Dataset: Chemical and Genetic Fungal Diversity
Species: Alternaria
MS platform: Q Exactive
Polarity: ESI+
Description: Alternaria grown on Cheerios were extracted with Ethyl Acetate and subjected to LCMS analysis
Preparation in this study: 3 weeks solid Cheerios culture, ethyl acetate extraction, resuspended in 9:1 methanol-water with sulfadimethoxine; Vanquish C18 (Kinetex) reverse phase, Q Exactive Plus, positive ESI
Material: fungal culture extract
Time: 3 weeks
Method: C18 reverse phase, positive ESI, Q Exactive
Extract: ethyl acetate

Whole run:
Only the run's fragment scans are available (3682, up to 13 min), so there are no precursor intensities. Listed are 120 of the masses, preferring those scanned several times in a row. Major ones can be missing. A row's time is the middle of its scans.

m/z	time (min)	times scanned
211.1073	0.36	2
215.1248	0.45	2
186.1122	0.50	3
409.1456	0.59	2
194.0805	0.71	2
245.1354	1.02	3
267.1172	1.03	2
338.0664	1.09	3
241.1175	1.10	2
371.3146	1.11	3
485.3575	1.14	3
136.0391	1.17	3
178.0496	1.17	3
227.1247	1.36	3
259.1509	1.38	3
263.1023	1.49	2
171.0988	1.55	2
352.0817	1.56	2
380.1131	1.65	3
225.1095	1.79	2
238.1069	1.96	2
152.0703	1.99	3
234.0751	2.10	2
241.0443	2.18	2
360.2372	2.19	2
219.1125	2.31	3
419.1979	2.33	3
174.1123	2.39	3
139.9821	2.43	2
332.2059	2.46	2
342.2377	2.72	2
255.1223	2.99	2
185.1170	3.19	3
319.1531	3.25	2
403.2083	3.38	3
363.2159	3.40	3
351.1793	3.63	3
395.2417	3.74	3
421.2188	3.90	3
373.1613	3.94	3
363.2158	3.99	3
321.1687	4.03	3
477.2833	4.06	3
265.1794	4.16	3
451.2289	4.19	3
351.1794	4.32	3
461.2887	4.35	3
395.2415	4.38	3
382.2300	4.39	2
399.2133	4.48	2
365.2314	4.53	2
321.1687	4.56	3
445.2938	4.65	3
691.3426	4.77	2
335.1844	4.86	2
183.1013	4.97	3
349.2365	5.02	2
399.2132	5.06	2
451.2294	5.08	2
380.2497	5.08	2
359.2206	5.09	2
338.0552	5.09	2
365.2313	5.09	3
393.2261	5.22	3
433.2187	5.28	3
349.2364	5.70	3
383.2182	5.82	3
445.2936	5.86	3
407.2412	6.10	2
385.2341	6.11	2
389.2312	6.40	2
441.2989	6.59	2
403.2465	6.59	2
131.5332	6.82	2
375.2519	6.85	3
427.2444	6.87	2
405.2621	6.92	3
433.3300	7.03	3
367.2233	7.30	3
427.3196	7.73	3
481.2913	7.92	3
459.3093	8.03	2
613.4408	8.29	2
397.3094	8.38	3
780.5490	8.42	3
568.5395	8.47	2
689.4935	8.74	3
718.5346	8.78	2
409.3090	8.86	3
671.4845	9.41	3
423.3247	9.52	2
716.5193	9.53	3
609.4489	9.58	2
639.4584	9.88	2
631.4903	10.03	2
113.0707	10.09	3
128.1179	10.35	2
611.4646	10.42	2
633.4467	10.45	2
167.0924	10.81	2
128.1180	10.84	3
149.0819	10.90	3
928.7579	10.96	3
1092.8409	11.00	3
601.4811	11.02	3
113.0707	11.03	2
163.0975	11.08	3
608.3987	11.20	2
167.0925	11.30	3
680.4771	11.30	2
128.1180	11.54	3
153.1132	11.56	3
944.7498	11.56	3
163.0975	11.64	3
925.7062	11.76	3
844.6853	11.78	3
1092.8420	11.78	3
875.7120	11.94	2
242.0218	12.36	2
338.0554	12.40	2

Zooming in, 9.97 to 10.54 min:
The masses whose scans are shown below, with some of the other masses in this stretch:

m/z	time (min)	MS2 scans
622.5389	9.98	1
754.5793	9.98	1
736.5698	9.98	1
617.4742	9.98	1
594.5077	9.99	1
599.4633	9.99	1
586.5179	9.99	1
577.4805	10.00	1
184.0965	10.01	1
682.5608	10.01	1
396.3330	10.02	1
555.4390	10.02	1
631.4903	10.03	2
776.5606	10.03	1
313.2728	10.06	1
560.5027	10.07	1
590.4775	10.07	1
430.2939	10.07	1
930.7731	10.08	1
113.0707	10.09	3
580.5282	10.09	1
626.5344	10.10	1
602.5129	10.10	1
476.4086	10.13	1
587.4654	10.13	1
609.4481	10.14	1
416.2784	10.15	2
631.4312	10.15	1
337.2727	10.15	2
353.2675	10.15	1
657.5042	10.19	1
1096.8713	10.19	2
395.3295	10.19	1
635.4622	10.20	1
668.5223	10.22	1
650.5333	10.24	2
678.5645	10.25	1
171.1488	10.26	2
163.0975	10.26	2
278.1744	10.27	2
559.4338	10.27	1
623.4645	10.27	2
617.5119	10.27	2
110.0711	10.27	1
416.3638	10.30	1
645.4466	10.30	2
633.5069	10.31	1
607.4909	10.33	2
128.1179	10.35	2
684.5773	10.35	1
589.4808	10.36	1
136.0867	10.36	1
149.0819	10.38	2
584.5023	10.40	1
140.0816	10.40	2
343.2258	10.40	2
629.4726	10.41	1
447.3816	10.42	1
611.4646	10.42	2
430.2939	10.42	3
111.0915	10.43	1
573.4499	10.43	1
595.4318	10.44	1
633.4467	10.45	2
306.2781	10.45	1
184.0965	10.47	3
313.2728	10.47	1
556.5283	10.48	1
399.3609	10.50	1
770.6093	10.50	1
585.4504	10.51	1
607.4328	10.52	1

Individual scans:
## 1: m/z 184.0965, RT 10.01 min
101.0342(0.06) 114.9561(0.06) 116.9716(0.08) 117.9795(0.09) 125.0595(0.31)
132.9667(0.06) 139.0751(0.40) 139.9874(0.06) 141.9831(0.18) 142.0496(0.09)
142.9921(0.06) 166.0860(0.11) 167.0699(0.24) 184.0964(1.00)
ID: Composition C9H14NO3+; not identified further.
Assigned peaks:
- 125.0595 = C7H9O2+
- 139.0751 = C8H11O2+
- 142.0496 = C6H8NO3+
- 166.0860 = C9H12NO2+
- 167.0699 = C9H11O3+
- 184.0964 = C9H14NO3+ (precursor)
Possible structures for C9H13NO3 [M+H]+ (probability):
- 0.10 3-Aipta, CC(=O)C1=C(O)C(C(C)C)NC1=O
- 0.90 something else

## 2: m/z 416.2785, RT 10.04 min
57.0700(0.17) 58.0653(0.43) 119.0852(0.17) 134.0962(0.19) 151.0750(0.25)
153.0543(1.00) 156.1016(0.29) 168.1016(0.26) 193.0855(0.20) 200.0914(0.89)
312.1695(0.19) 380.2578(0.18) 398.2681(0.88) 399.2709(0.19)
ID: Likely formula C25H37NO4 ([M+H]+, ion C25H38NO4+).
Assigned peaks:
- 57.0700 = C4H9+
- 58.0653 = C3H8N+
- 119.0852 = C9H11+
- 134.0962 = C9H12N+
- 151.0750 = C9H11O2+
- 153.0543 = C8H9O3+
- 156.1016 = C8H14NO2+
- 168.1016 = C9H14NO2+
- 193.0855 = C11H13O3+
- 200.0914 = C9H14NO4+
- 380.2578 = C25H34NO2+
- 398.2681 = C25H36NO3+
Possible structures for C25H37NO4 [M+H]+ (probability):
- 0.20 CC1CC(C)C2C(C=CC(C3(C)OC3C)C2C(=O)C2=C(O)C(C(C)C)N(C)C2=O)C1
- 0.80 something else

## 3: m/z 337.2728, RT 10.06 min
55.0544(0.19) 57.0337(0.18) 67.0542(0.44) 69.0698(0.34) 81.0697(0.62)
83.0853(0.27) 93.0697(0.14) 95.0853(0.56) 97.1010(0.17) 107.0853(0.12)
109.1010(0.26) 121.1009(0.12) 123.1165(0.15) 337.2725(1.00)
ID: Composition C21H37O3+; not identified further. Possibly formed in the source.
Assigned peaks:
- 55.0544 = C4H7+
- 57.0337 = C3H5O+
- 67.0542 = C5H7+
- 69.0698 = C5H9+
- 81.0697 = C6H9+
- 83.0853 = C6H11+
- 93.0697 = C7H9+
- 95.0853 = C7H11+
- 97.1010 = C7H13+
- 107.0853 = C8H11+
- 109.1010 = C8H13+
- 123.1165 = C9H15+
- 337.2725 = C21H37O3+ (precursor)

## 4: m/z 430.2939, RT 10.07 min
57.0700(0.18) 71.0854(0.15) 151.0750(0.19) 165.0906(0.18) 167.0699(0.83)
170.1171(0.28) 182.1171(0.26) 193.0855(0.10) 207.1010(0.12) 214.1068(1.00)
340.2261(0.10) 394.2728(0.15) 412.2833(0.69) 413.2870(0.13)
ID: C26H39NO4, [M+H]+: CCC(C)c1c(O)c(C(=O)C2C3C(C)CC(C)CC3C=CC2C2(C)OC2C)c(O)n1C or an isomer (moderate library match).
Assigned peaks:
- 57.0700 = C4H9+
- 170.1171 = C9H16NO2+
- 182.1171 = C10H16NO2+
- 214.1068 = C10H16NO4+
- 340.2261 = C22H30NO2+
- 394.2728 = C26H36NO2+
- 412.2833 = C26H38NO3+

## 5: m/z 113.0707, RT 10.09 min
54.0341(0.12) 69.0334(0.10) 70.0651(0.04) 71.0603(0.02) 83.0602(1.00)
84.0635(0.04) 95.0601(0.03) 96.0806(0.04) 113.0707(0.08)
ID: Composition C5H9N2O+; not identified further.
Assigned peaks:
- 54.0341 = C3H4N+
- 69.0334 = C4H5O+
- 70.0651 = C4H8N+
- 83.0602 = C4H7N2+
- 113.0707 = C5H9N2O+ (precursor)
Possible structures for C5H8N2O [M+H]+ (probability):
- 0.24 2H-pyrimidin-1-ylmethanol, OCN1C=CC=NC1
- 0.03 N#CCCN1COC1 (in silico)
- 0.73 something else

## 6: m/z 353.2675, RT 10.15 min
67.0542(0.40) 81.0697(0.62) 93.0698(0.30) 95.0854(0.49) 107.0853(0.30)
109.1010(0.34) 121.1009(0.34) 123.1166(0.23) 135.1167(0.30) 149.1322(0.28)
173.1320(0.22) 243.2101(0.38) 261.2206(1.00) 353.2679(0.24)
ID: Composition C21H37O4+; not identified further. Class: Fatty Acyls.
Assigned peaks:
- 67.0542 = C5H7+
- 81.0697 = C6H9+
- 93.0698 = C7H9+
- 95.0854 = C7H11+
- 107.0853 = C8H11+
- 109.1010 = C8H13+
- 123.1166 = C9H15+
- 135.1167 = C10H15+
- 149.1322 = C11H17+
- 173.1320 = C13H17+
- 243.2101 = C18H27+
- 261.2206 = C18H29O+
- 353.2679 = C21H37O4+ (precursor)

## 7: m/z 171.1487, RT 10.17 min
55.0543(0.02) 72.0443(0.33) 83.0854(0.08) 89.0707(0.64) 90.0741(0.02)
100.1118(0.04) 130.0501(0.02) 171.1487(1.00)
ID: Likely formula C9H18N2O ([M+H]+, ion C9H19N2O+).
Assigned peaks:
- 72.0443 = C3H6NO+
- 83.0854 = C6H11+
- 89.0707 = C3H9N2O+
- 100.1118 = C6H14N+
- 171.1487 = C9H19N2O+ (precursor)
Possible structures for C9H18N2O [M+H]+ (probability):
- 0.28 3-Cyclohexyl-1,1-dimethylurea, CN(C)C(=O)NC1CCCCC1
- 0.72 something else

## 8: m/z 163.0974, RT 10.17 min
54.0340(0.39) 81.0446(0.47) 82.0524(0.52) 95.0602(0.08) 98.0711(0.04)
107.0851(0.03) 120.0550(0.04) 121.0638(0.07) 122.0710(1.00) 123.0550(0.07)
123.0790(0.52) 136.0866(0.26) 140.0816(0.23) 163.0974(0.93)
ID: Composition C8H11N4+; not identified further.
Assigned peaks:
- 54.0340 = C3H4N+
- 81.0446 = C4H5N2+
- 95.0602 = C5H7N2+
- 122.0710 = C6H8N3+
- 123.0790 = C6H9N3+•
- 136.0866 = C7H10N3+
- 163.0974 = C8H11N4+ (precursor)

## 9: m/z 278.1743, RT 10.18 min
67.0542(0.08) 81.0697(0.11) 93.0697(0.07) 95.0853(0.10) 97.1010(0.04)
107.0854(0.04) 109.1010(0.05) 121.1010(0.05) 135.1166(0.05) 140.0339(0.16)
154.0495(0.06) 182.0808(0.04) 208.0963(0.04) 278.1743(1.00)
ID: Likely formula C16H23NO3 ([M+H]+, ion C16H24NO3+).
Assigned peaks:
- 67.0542 = C5H7+
- 81.0697 = C6H9+
- 93.0697 = C7H9+
- 95.0853 = C7H11+
- 97.1010 = C7H13+
- 107.0854 = C8H11+
- 109.1010 = C8H13+
- 135.1166 = C10H15+
- 140.0339 = C6H6NO3+
- 154.0495 = C7H8NO3+
- 182.0808 = C9H12NO3+
- 208.0963 = C11H14NO3+
- 278.1743 = C16H24NO3+ (precursor)
Possible structures for C16H23NO3 [M+H]+ (probability):
- 0.18 Cordypyridone B, C=CC1(C)CC(C)CC(C)C1c1c(O)ccn(O)c1=O
- 0.08 CC1CC(C)C2c3c(ccn(O)c3=O)OC(C)C2(C)C1
- 0.04 Asperpyridone A, COn1ccc2c(c1=O)C1C(C)CC(C)CC1C(C)O2
- 0.04 Hypocrellutin A, CC1CC(C)C2c3c(ccn(O)c3=O)OC(C)(C1)C2C
- 0.03 Methyl pyridoxatin, C=CC1CC(C)CC(C)C1c1c(O)ccn(OC)c1=O
- 0.63 something else

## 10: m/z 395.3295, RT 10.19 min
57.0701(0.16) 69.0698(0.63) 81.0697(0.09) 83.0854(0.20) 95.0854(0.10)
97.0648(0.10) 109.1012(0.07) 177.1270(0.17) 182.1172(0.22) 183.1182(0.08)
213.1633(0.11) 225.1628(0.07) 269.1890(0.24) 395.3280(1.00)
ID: Composition C28H43O+; not identified further. Class: Steroids and steroid derivatives.
Assigned peaks:
- 57.0701 = C4H9+
- 69.0698 = C5H9+
- 81.0697 = C6H9+
- 83.0854 = C6H11+
- 95.0854 = C7H11+
- 97.0648 = C6H9O+
- 109.1012 = C8H13+
- 177.1270 = C12H17O+
- 213.1633 = C16H21+
- 225.1628 = C17H21+
- 269.1890 = C19H25O+
- 395.3280 = C28H43O+ (precursor)

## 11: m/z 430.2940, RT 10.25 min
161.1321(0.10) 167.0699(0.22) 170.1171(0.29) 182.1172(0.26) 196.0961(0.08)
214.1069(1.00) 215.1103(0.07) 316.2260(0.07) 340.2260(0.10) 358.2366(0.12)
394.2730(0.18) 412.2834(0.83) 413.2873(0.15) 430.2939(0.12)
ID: C26H39NO4, [M+H]+, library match (level 2). SMILES CCC(C)c1c(O)c(C(=O)C2C3C(C)CC(C)CC3C=CC2C2(C)OC2C)c(O)n1C.
Assigned peaks:
- 161.1321 = C12H17+
- 170.1171 = C9H16NO2+ (piece *c1c(O)c(C(C)CC)n(C)c1O)
- 182.1172 = C10H16NO2+
- 196.0961 = C10H14NO3+ (piece *C(=O)c1c(O)c(C(C)CC)n(C)c1O)
- 214.1069 = C10H16NO4+
- 316.2260 = C20H30NO2+
- 340.2260 = C22H30NO2+
- 358.2366 = C22H32NO3+ (piece *C1C=CC2CC(C)CC(C)C2C1C(=O)c1c(O)c(C(C)CC)n(C)c1O)
- 394.2730 = C26H36NO2+
- 412.2834 = C26H38NO3+
- 430.2939 = C26H40NO4+ (precursor)

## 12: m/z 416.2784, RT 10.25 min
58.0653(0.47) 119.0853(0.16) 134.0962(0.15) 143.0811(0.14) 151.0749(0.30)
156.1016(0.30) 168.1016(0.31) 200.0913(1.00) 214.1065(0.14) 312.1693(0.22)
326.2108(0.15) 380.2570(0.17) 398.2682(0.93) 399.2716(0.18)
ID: Likely formula C25H37NO4 ([M+H]+, ion C25H38NO4+).
Assigned peaks:
- 58.0653 = C3H8N+
- 119.0853 = C9H11+
- 134.0962 = C9H12N+
- 151.0749 = C9H11O2+
- 156.1016 = C8H14NO2+
- 168.1016 = C9H14NO2+
- 200.0913 = C9H14NO4+
- 214.1065 = C10H16NO4+
- 326.2108 = C21H28NO2+
- 380.2570 = C25H34NO2+
- 398.2682 = C25H36NO3+
Possible structures for C25H37NO4 [M+H]+ (probability):
- 0.27 CC1CC(C)C2C(C=CC(C3(C)OC3C)C2C(=O)C2=C(O)C(C(C)C)N(C)C2=O)C1
- 0.73 something else

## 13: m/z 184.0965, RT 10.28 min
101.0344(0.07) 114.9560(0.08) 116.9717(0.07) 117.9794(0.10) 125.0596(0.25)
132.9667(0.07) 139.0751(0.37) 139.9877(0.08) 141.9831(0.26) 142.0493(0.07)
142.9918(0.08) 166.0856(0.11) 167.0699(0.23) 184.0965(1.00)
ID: Composition C9H14NO3+; not identified further.
Assigned peaks:
- 125.0596 = C7H9O2+
- 139.0751 = C8H11O2+
- 142.0493 = C6H8NO3+
- 166.0856 = C9H12NO2+
- 167.0699 = C9H11O3+
- 184.0965 = C9H14NO3+ (precursor)
Possible structures for C9H13NO3 [M+H]+ (probability):
- 0.10 3-Aipta, CC(=O)C1=C(O)C(C(C)C)NC1=O
- 0.90 something else

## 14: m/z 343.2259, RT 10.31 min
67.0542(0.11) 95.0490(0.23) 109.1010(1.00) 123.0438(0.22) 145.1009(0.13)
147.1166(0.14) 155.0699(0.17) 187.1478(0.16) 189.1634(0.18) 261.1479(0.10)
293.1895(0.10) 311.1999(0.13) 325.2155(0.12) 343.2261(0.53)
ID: Composition C22H31O3+; not identified further. Class: Prenol lipids.
Assigned peaks:
- 67.0542 = C5H7+
- 95.0490 = C6H7O+
- 109.1010 = C8H13+
- 123.0438 = C7H7O2+
- 145.1009 = C11H13+
- 155.0699 = C8H11O3+
- 187.1478 = C14H19+
- 189.1634 = C14H21+
- 261.1479 = C16H21O3+
- 293.1895 = C21H25O+
- 311.1999 = C21H27O2+
- 325.2155 = C22H29O2+
- 343.2261 = C22H31O3+ (precursor)

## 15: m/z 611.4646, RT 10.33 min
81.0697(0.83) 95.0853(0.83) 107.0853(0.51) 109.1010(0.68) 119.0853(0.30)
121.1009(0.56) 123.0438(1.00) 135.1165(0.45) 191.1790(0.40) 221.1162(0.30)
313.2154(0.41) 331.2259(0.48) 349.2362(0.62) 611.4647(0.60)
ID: Tentative composition C39H63O5+. This ion alone may not settle the call.
Assigned peaks:
- 81.0697 = C6H9+
- 95.0853 = C7H11+
- 107.0853 = C8H11+
- 109.1010 = C8H13+
- 119.0853 = C9H11+
- 123.0438 = C7H7O2+
- 135.1165 = C10H15+
- 191.1790 = C14H23+
- 221.1162 = C13H17O3+
- 313.2154 = C21H29O2+
- 331.2259 = C21H31O3+
- 349.2362 = C21H33O4+
- 611.4647 = C39H63O5+ (precursor)

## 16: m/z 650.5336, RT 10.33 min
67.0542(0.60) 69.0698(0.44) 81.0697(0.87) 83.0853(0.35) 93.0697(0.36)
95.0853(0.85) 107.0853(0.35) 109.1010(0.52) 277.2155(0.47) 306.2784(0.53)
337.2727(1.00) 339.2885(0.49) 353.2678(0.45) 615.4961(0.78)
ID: Composition C39H72NO6+; not identified further. Class: Glycerolipids.
Assigned peaks:
- 67.0542 = C5H7+
- 69.0698 = C5H9+
- 81.0697 = C6H9+
- 83.0853 = C6H11+
- 93.0697 = C7H9+
- 95.0853 = C7H11+
- 107.0853 = C8H11+
- 109.1010 = C8H13+
- 277.2155 = C18H29O2+
- 306.2784 = C20H36NO+
- 337.2727 = C21H37O3+
- 339.2885 = C21H39O3+
- 353.2678 = C21H37O4+
- 615.4961 = C39H67O5+

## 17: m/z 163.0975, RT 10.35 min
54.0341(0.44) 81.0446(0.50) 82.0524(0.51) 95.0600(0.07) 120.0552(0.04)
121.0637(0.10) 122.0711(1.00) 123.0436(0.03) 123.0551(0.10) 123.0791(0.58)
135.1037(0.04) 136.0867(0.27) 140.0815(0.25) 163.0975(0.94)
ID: Composition C8H11N4+; not identified further.
Assigned peaks:
- 54.0341 = C3H4N+
- 81.0446 = C4H5N2+
- 95.0600 = C5H7N2+
- 120.0552 = C6H6N3+
- 121.0637 = C6H7N3+•
- 122.0711 = C6H8N3+
- 123.0791 = C6H9N3+•
- 136.0867 = C7H10N3+
- 163.0975 = C8H11N4+ (precursor)

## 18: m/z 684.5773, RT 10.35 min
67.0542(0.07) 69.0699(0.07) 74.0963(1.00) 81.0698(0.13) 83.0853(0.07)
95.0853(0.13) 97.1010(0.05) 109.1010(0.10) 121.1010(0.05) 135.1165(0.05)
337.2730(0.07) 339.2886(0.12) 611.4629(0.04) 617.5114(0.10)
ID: Composition C40H78NO7+; not identified further.
Assigned peaks:
- 67.0542 = C5H7+
- 69.0699 = C5H9+
- 81.0698 = C6H9+
- 83.0853 = C6H11+
- 95.0853 = C7H11+
- 97.1010 = C7H13+
- 109.1010 = C8H13+
- 135.1165 = C10H15+
- 337.2730 = C21H37O3+
- 339.2886 = C21H39O3+
- 617.5114 = C39H69O5+

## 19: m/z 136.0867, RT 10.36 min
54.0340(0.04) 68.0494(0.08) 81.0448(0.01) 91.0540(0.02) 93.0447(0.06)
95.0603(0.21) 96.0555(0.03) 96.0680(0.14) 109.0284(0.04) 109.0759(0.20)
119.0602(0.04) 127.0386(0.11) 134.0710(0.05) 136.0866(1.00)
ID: Composition C7H10N3+; not identified further.
Assigned peaks:
- 54.0340 = C3H4N+
- 68.0494 = C4H6N+
- 81.0448 = C4H5N2+
- 93.0447 = C5H5N2+
- 95.0603 = C5H7N2+
- 96.0555 = C4H6N3+
- 109.0759 = C6H9N2+
- 119.0602 = C7H7N2+
- 136.0866 = C7H10N3+ (precursor)

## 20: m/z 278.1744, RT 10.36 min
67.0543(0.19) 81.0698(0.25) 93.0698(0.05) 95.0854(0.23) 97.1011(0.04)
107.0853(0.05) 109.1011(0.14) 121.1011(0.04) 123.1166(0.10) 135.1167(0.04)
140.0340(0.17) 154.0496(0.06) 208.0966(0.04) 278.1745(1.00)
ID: Likely formula C16H23NO3 ([M+H]+, ion C16H24NO3+).
Assigned peaks:
- 67.0543 = C5H7+
- 81.0698 = C6H9+
- 93.0698 = C7H9+
- 95.0854 = C7H11+
- 97.1011 = C7H13+
- 107.0853 = C8H11+
- 109.1011 = C8H13+
- 123.1166 = C9H15+
- 135.1167 = C10H15+
- 140.0340 = C6H6NO3+
- 154.0496 = C7H8NO3+
- 208.0966 = C11H14NO3+
- 278.1745 = C16H24NO3+ (precursor)
Possible structures for C16H23NO3 [M+H]+ (probability):
- 0.18 Cordypyridone B, C=CC1(C)CC(C)CC(C)C1c1c(O)ccn(O)c1=O
- 0.08 CC1CC(C)C2c3c(ccn(O)c3=O)OC(C)C2(C)C1
- 0.04 Asperpyridone A, COn1ccc2c(c1=O)C1C(C)CC(C)CC1C(C)O2
- 0.04 Hypocrellutin A, CC1CC(C)C2c3c(ccn(O)c3=O)OC(C)(C1)C2C
- 0.03 Methyl pyridoxatin, C=CC1CC(C)CC(C)C1c1c(O)ccn(OC)c1=O
- 0.63 something else

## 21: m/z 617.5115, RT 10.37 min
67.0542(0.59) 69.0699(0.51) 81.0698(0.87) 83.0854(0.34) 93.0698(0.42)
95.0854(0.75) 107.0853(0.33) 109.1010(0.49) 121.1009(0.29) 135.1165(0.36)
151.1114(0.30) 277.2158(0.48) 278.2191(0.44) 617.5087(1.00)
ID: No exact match. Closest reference: DG 36:2 ([M+H]+ 621.5453), shifted by -4.0313 (-H4). Formula C39H68O5, [M+H]+. Treat the relationship as a lead only.
Assigned peaks:
- 67.0542 = C5H7+
- 69.0699 = C5H9+
- 81.0698 = C6H9+
- 83.0854 = C6H11+
- 93.0698 = C7H9+
- 95.0854 = C7H11+
- 107.0853 = C8H11+
- 109.1010 = C8H13+
- 135.1165 = C10H15+
- 617.5087 = C39H69O5+ (precursor)

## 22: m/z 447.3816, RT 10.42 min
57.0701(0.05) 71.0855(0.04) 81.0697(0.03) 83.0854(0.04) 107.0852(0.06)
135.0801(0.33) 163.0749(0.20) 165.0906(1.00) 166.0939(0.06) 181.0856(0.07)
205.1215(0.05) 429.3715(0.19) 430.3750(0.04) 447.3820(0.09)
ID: Composition C29H51O3+; not identified further. Class: Prenol lipids.
Assigned peaks:
- 57.0701 = C4H9+
- 71.0855 = C5H11+
- 107.0852 = C8H11+
- 135.0801 = C9H11O+
- 163.0749 = C10H11O2+
- 165.0906 = C10H13O2+
- 181.0856 = C10H13O3+
- 205.1215 = C13H17O2+
- 429.3715 = C29H49O2+
- 447.3820 = C29H51O3+ (precursor)

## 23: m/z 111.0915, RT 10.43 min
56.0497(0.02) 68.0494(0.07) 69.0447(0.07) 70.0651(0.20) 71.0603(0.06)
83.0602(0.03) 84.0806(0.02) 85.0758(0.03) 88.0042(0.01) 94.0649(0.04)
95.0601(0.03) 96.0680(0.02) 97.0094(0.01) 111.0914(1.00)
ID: Composition C6H11N2+; not identified further.
Assigned peaks:
- 56.0497 = C3H6N+
- 68.0494 = C4H6N+
- 69.0447 = C3H5N2+
- 70.0651 = C4H8N+
- 71.0603 = C3H7N2+
- 83.0602 = C4H7N2+
- 84.0806 = C5H10N+
- 85.0758 = C4H9N2+
- 94.0649 = C6H8N+
- 95.0601 = C5H7N2+
- 111.0914 = C6H11N2+ (precursor)

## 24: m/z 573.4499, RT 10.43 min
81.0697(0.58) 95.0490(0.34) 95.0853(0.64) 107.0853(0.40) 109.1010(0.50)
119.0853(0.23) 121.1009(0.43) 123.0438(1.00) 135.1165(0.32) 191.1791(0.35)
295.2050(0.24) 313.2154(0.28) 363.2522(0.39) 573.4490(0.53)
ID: Composition C36H61O5+; not identified further.
Assigned peaks:
- 81.0697 = C6H9+
- 95.0490 = C6H7O+
- 95.0853 = C7H11+
- 107.0853 = C8H11+
- 109.1010 = C8H13+
- 119.0853 = C9H11+
- 123.0438 = C7H7O2+
- 135.1165 = C10H15+
- 191.1791 = C14H23+
- 295.2050 = C21H27O+
- 313.2154 = C21H29O2+
- 363.2522 = C22H35O4+
- 573.4490 = C36H61O5+ (precursor)

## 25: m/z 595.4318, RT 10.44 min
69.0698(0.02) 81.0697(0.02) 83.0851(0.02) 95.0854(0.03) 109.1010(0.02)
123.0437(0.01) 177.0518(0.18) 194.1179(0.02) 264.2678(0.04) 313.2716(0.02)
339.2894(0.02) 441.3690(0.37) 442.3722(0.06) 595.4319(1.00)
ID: Composition C36H60NaO5+; not identified further. This ion alone may not settle the call.
Assigned peaks:
- 69.0698 = C5H9+
- 81.0697 = C6H9+
- 83.0851 = C6H11+
- 95.0854 = C7H11+
- 109.1010 = C8H13+
- 177.0518 = C8H10NaO3+
- 339.2894 = C21H39O3+
- 441.3690 = C28H50NaO2+
- 595.4319 = C36H60NaO5+ (precursor)

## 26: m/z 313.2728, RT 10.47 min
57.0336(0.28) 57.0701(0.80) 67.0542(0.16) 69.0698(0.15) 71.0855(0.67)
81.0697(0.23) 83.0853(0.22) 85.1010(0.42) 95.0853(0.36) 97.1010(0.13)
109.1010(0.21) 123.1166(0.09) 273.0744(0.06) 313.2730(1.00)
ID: Composition C19H37O3+; not identified further.
Assigned peaks:
- 57.0336 = C3H5O+
- 57.0701 = C4H9+
- 67.0542 = C5H7+
- 69.0698 = C5H9+
- 71.0855 = C5H11+
- 81.0697 = C6H9+
- 83.0853 = C6H11+
- 85.1010 = C6H13+
- 95.0853 = C7H11+
- 97.1010 = C7H13+
- 109.1010 = C8H13+
- 123.1166 = C9H15+
- 313.2730 = C19H37O3+ (precursor)

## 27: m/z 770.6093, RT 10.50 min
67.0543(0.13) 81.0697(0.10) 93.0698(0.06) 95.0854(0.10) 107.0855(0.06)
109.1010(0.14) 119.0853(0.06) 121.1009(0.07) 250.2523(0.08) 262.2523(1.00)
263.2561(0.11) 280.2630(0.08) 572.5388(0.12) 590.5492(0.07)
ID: Likely formula C44H83NO9 ([M+H]+, ion C44H84NO9+). Class: Sphingolipids.
Assigned peaks:
- 67.0543 = C5H7+
- 81.0697 = C6H9+
- 93.0698 = C7H9+
- 95.0854 = C7H11+
- 107.0855 = C8H11+
- 109.1010 = C8H13+
- 119.0853 = C9H11+
- 250.2523 = C17H32N+
- 262.2523 = C18H32N+
- 280.2630 = C18H34NO+
- 572.5388 = C38H70NO2+
- 590.5492 = C38H72NO3+

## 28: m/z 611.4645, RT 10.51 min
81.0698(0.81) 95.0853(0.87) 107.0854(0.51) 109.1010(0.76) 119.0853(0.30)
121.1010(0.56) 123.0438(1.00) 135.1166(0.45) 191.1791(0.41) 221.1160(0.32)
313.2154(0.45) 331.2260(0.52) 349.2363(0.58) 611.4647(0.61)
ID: Tentative composition C39H63O5+. This ion alone may not settle the call.
Assigned peaks:
- 81.0698 = C6H9+
- 95.0853 = C7H11+
- 107.0854 = C8H11+
- 109.1010 = C8H13+
- 119.0853 = C9H11+
- 123.0438 = C7H7O2+
- 135.1166 = C10H15+
- 191.1791 = C14H23+
- 221.1160 = C13H17O3+
- 313.2154 = C21H29O2+
- 331.2260 = C21H31O3+
- 349.2363 = C21H33O4+
- 611.4647 = C39H63O5+ (precursor)

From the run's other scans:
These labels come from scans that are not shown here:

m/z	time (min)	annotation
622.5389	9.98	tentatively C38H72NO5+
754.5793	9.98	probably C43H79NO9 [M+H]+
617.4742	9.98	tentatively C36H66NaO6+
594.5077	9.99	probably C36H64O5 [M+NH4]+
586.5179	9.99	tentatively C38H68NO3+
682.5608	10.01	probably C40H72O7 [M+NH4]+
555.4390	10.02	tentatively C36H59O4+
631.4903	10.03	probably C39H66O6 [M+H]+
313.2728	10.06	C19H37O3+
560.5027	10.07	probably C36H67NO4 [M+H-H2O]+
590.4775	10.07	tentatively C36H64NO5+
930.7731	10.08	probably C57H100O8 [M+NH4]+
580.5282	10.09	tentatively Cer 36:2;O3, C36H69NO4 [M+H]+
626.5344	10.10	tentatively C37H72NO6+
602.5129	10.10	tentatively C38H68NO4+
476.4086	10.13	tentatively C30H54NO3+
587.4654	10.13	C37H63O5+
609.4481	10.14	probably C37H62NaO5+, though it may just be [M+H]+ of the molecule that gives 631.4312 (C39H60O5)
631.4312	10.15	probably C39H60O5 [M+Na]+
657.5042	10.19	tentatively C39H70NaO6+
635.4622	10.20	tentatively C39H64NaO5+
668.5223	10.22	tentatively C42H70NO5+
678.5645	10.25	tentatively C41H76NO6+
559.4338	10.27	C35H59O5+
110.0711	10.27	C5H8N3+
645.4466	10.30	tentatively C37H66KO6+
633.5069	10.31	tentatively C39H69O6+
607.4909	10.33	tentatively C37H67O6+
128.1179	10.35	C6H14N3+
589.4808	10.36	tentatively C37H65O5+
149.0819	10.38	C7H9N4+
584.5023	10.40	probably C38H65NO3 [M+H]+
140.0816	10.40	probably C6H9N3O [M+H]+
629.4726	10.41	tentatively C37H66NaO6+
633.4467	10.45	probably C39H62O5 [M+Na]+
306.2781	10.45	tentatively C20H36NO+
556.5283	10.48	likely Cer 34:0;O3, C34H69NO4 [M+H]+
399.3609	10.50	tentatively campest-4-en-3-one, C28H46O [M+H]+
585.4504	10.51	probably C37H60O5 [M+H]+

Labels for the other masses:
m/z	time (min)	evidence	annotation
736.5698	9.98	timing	probably [M+H-H2O]+ of the molecule that gives 754.5793 (C43H79NO9)
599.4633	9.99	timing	probably [M+Na]+ of the molecule that gives 594.5077 (C36H64O5)
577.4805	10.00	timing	probably [M+H]+ of the molecule that gives 594.5077 (C36H64O5)
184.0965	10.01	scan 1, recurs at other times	C9H14NO3+ (perhaps background, or a peak's tail)
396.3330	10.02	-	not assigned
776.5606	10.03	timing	probably [M+Na]+ of the molecule that gives 754.5793 (C43H79NO9)
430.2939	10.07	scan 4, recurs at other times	tentatively CCC(C)c1c(O)c(C(=O)C2C3C(C)CC(C)CC3C=CC2C2(C)OC2C)c(O)n1C or an isomer, C26H39NO4 [M+H]+ (perhaps background, or a peak's tail)
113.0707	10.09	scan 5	C5H9N2O+
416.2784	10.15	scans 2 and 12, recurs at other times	probably C25H37NO4 [M+H]+ (perhaps background, or a peak's tail)
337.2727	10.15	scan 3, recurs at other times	C21H37O3+ (perhaps background, or a peak's tail)
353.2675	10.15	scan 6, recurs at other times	C21H37O4+ (perhaps background, or a peak's tail)
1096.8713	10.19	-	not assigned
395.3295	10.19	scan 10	C28H43O+
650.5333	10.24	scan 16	C39H72NO6+
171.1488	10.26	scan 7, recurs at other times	probably C9H18N2O [M+H]+ (perhaps background, or a peak's tail)
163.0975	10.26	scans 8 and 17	C8H11N4+
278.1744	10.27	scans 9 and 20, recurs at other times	probably C16H23NO3 [M+H]+ (perhaps background, or a peak's tail)
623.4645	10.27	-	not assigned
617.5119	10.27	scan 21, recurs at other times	probably C39H68O5 [M+H]+ (perhaps background, or a peak's tail)
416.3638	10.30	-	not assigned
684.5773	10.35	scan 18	C40H78NO7+
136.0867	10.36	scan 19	C7H10N3+
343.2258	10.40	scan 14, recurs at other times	C22H31O3+ (perhaps background, or a peak's tail)
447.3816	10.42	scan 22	C29H51O3+
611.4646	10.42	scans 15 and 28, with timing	probably [M+H]+ of the molecule that gives 633.4467 (C39H62O5)
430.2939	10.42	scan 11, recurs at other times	putatively CCC(C)c1c(O)c(C(=O)C2C3C(C)CC(C)CC3C=CC2C2(C)OC2C)c(O)n1C, C26H39NO4 [M+H]+ (perhaps background, or a peak's tail)
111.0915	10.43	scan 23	C6H11N2+
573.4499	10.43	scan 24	C36H61O5+
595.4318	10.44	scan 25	probably C36H60NaO5+
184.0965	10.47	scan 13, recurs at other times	C9H14NO3+ (perhaps background, or a peak's tail)
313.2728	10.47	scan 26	C19H37O3+
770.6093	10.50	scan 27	probably C44H83NO9 [M+H]+
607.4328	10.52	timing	probably [M+Na]+ of the molecule that gives 585.4504 (C37H60O5)

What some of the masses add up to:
- At 9.98 min, 3 masses probably come from one molecule, C43H79NO9: 754.5793 [M+H]+, 776.5606 [M+Na]+ and 736.5698 [M+H-H2O]+.
- At 9.99 min, 3 masses probably come from one molecule, C36H64O5: 594.5077 [M+NH4]+, 577.4805 [M+H]+ and 599.4633 [M+Na]+.
- At 10.45 min, 2 masses probably come from one molecule, C39H62O5: 633.4467 [M+Na]+ and 611.4646 [M+H]+.
- At 10.51 min, 2 masses probably come from one molecule, C37H60O5: 585.4504 [M+H]+ and 607.4328 [M+Na]+.